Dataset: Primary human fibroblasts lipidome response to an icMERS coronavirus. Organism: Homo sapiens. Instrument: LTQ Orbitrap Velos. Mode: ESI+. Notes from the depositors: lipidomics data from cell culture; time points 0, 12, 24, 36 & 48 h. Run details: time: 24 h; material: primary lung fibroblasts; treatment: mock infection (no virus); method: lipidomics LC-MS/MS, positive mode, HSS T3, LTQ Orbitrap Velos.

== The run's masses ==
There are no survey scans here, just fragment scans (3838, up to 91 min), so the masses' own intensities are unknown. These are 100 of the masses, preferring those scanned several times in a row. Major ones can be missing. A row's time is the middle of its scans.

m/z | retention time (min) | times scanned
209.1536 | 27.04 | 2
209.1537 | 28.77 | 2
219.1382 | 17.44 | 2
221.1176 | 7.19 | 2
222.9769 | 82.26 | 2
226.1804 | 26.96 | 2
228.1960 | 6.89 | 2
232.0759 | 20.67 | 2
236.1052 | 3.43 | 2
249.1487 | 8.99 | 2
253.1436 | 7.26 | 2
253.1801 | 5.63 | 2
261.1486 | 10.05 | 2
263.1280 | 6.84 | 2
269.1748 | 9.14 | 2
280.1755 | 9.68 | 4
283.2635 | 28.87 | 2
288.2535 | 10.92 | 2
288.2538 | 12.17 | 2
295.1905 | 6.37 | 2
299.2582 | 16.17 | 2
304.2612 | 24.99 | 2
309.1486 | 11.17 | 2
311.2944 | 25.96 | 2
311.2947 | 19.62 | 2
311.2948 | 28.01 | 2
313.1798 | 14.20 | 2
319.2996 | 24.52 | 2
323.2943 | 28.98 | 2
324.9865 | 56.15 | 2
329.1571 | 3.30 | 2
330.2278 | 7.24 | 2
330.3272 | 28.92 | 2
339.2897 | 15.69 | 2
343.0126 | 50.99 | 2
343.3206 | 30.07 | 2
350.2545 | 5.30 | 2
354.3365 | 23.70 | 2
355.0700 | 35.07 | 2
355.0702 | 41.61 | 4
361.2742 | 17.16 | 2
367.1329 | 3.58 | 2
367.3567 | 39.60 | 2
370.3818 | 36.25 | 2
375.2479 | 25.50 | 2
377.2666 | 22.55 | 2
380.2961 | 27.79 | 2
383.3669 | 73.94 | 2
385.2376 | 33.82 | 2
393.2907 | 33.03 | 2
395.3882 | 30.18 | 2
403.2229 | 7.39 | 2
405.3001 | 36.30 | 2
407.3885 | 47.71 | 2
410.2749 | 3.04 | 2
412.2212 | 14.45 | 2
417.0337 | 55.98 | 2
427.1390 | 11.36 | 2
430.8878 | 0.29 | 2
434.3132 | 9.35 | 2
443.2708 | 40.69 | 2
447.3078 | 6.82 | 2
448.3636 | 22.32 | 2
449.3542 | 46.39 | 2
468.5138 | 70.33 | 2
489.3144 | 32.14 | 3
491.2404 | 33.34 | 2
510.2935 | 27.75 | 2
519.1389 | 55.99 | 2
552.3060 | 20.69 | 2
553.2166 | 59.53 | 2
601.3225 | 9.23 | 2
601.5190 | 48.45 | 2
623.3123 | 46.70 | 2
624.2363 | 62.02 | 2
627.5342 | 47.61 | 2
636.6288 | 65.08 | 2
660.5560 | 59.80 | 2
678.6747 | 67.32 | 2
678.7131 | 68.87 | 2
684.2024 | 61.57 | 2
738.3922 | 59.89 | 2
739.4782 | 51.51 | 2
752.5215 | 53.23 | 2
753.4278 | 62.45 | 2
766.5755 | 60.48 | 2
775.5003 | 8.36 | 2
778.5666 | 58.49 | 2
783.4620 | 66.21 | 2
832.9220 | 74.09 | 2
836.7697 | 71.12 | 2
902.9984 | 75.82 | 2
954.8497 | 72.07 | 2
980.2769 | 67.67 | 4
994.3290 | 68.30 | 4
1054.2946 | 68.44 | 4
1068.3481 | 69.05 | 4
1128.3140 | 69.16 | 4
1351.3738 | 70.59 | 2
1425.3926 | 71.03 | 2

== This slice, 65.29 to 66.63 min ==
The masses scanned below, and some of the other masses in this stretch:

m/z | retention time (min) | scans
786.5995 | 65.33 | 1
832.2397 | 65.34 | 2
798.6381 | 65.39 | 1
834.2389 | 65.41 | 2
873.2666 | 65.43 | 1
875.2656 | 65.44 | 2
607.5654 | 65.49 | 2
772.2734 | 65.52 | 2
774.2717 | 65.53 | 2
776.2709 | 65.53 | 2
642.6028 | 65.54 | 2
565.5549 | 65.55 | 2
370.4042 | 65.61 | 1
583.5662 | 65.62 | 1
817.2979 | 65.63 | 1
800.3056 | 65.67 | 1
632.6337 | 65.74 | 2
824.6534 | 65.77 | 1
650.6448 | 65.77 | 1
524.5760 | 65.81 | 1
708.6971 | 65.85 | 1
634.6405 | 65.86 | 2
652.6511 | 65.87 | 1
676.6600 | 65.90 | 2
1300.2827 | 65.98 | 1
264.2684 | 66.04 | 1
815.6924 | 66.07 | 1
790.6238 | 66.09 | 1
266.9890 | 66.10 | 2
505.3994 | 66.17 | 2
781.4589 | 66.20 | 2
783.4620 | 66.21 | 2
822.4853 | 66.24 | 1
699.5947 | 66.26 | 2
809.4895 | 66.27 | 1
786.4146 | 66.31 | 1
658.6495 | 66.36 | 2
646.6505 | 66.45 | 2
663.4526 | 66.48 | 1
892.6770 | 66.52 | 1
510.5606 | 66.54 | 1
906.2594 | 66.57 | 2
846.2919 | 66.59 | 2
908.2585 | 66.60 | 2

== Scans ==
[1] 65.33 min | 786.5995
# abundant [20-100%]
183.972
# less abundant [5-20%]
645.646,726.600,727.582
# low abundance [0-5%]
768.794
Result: Best ion formula, uncertain: C44H85NO8P+. A better scan would help confirm this. Much of the strong signal is not assigned to this ion.

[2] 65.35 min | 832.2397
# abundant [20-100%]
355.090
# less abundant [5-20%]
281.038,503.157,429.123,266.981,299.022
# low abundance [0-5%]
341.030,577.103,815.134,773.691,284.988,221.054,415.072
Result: Likely siloxane background ion. A better scan would help confirm this.

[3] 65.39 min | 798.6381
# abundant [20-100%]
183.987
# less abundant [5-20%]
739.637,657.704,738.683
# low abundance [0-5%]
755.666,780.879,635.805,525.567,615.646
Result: Best ion formula, uncertain: C46H89NO7P+.

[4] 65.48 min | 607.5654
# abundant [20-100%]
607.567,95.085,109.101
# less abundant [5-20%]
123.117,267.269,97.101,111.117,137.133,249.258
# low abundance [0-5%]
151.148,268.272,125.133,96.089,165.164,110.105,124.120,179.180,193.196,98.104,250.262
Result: The ion is C39H75O4+.
Fragment ions:
95.085 C7H11+
97.101 C7H13+
109.101 C8H13+
111.117 C8H15+
123.117 C9H15+
125.133 C9H17+
137.133 C10H17+
151.148 C11H19+
165.164 C12H21+
179.180 C13H23+
193.196 C14H25+
249.258 C18H33+
267.269 C18H35O+
607.567 C39H75O4+ (precursor)

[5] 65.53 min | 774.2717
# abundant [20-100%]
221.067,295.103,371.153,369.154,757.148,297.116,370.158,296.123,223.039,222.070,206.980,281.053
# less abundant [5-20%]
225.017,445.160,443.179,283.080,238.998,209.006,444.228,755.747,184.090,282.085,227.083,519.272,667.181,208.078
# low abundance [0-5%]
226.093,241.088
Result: Likely siloxane background ion. A better scan would help confirm this.

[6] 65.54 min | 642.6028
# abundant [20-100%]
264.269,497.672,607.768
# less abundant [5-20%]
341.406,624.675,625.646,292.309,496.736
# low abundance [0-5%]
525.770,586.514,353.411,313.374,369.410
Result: The ion is C39H80NO5+.

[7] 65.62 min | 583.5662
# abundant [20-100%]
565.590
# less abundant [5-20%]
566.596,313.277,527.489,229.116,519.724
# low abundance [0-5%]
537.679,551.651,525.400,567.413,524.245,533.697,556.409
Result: The ion is C37H75O4+. A better scan would help confirm this. Much of the strong signal is not assigned to this ion.

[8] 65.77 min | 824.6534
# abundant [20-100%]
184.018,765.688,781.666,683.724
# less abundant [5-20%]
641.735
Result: Best ion formula, uncertain: C48H91NO7P+. A better scan would help confirm this. Much of the strong signal is not assigned to this ion.

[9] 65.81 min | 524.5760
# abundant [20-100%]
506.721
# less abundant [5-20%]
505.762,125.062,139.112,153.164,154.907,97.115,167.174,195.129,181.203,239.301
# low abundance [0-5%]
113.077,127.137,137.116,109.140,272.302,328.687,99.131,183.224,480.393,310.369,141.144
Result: Best ion formula, uncertain: C35H74NO+.

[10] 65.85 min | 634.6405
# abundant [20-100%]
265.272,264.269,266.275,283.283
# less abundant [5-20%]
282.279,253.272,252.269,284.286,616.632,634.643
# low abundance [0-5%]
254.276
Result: The ion is C42H82NO2+. What was isolated is the M+2 isotope of that ion.

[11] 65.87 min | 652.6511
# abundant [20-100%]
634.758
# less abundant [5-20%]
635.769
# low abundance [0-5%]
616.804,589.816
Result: Likely inorganic or metal-containing ion.

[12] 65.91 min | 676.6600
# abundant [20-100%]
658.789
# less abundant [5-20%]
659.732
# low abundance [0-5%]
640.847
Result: The ion is C44H86NO3+. A better scan would help confirm this.

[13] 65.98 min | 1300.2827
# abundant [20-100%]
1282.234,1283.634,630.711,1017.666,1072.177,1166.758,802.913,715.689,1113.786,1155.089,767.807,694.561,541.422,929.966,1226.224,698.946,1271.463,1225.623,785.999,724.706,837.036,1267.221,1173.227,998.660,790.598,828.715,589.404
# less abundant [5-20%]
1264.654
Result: Best ion formula, uncertain: C84H167N2O6+. This ion alone may not settle the call. Much of the strong signal is not assigned to this ion.

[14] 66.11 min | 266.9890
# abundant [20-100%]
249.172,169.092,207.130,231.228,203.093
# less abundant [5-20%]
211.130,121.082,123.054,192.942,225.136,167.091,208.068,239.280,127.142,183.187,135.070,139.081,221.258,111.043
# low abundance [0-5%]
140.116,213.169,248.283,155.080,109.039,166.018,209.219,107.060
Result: Likely inorganic or metal-containing ion. A better scan would help confirm this.

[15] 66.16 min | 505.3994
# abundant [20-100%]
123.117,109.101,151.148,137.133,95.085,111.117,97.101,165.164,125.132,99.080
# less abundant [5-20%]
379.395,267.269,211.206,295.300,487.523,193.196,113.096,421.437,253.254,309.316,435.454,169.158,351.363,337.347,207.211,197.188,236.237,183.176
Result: Formula candidates: C30H53N2O4+, score 0.73. If right, neutral C30H52N2O4, [M+H]+. Assuming C30H53N2O4+: fragment formulas: 379.395 C26H51O+, 351.363 C24H47O+, 337.347 C23H45O+, 309.316 C21H41O+, 295.300 C20H39O+, 267.269 C18H35O+, 253.254 C17H33O+, 236.237 C16H30N+, 211.206 C14H27O+, 207.211 C15H27+, 193.196 C14H25+, 169.158 C11H21O+, 165.164 C12H21+, 151.148 C11H19+, 137.133 C10H17+, 125.132 C9H17+, 123.117 C9H15+, 113.096 C7H13O+, 111.117 C8H15+, 109.101 C8H13+, 99.080 C6H11O+, 97.101 C7H13+, 95.085 C7H11+.

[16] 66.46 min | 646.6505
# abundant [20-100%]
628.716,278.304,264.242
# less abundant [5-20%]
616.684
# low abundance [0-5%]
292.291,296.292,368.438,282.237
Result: The ion is C43H84NO2+. A better scan would help confirm this. Much of the strong signal is not assigned to this ion.

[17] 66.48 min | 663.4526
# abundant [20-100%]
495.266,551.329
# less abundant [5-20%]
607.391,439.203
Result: Likely Tris(2,4-di-tert-butylphenyl)phosphate, CC(C)(C)c1ccc(OP(=O)(Oc2ccc(C(C)(C)C)cc2C(C)(C)C)Oc2ccc(C(C)(C)C)cc2C(C)(C)C)c(C(C)(C)C)c1 (C42H63O4P, [M+H]+).
Chance of each structure for C42H63O4P [M+H]+:
80% Tris(2,4-di-tert-butylphenyl)phosphate, CC(C)(C)c1ccc(OP(=O)(Oc2ccc(C(C)(C)C)cc2C(C)(C)C)Oc2ccc(C(C)(C)C)cc2C(C)(C)C)c(C(C)(C)C)c1
4% tris(3,5-ditert-butylphenyl) phosphate, CC(C)(C)c1cc(OP(=O)(Oc2cc(C(C)(C)C)cc(C(C)(C)C)c2)Oc2cc(C(C)(C)C)cc(C(C)(C)C)c2)cc(C(C)(C)C)c1
16% none of these
Fragment ions:
439.203 C26H32O4P+
495.266 C30H40O4P+ (C12H24 lost)
551.329 C34H48O4P+ (C8H16 lost)
607.391 C38H56O4P+ (C4H8 lost)

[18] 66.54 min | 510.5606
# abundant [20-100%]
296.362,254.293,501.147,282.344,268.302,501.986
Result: The ion is C34H72NO+. A better scan would help confirm this.

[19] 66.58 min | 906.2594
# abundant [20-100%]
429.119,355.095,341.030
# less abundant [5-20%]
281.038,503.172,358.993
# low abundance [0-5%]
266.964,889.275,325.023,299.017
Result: Likely siloxane background ion. A better scan would help confirm this.

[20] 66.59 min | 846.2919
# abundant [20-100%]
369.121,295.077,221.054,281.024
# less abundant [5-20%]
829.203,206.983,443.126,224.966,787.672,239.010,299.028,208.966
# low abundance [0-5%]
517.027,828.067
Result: Likely siloxane background ion. A better scan would help confirm this.

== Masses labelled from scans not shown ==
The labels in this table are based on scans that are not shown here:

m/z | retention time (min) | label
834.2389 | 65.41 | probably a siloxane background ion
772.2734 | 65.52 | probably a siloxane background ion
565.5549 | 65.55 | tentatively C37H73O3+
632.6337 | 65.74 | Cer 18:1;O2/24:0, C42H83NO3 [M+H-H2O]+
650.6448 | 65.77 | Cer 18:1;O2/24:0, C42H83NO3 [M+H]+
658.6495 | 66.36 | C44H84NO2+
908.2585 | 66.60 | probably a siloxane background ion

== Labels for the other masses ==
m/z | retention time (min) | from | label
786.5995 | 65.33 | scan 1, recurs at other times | tentatively C44H85NO8P+ (the spectrum may be mixed) (perhaps background, or a peak's tail)
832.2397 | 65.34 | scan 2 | probably a siloxane background ion
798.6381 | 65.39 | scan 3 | tentatively C46H89NO7P+
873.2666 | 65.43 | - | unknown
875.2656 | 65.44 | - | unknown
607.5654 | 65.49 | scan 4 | C39H75O4+
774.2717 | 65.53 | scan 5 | probably a siloxane background ion
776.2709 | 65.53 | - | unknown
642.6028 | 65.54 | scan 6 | probably C39H80NO5+
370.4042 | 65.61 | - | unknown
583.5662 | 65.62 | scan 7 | probably C37H75O4+ (the spectrum may be mixed)
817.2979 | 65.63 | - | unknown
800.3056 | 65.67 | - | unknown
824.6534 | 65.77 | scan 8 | tentatively C48H91NO7P+ (the spectrum may be mixed)
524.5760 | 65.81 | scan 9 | tentatively C35H74NO+
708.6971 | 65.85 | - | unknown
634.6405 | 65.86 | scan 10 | perhaps an isotope peak of C42H82NO2+
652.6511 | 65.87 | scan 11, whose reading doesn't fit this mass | unknown
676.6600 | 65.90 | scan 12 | probably C44H86NO3+
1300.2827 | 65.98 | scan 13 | tentatively C84H167N2O6+ (the spectrum may be mixed)
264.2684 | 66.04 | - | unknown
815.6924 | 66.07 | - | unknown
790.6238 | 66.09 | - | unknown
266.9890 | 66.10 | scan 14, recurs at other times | probably an inorganic or metal-containing ion (perhaps background, or a peak's tail)
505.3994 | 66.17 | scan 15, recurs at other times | unknown (perhaps background, or a peak's tail)
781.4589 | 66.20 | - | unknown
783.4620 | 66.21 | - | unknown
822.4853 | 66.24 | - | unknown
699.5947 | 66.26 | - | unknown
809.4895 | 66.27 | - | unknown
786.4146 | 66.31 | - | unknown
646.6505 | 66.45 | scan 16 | probably C43H84NO2+ (the spectrum may be mixed)
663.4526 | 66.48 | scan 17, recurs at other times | likely Tris(2,4-di-tert-butylphenyl)phosphate, C42H63O4P [M+H]+, usually a lab contaminant (perhaps background, or a peak's tail)
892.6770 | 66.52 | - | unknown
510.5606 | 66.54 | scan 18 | probably C34H72NO+
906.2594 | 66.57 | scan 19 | probably a siloxane background ion
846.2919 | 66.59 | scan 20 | probably a siloxane background ion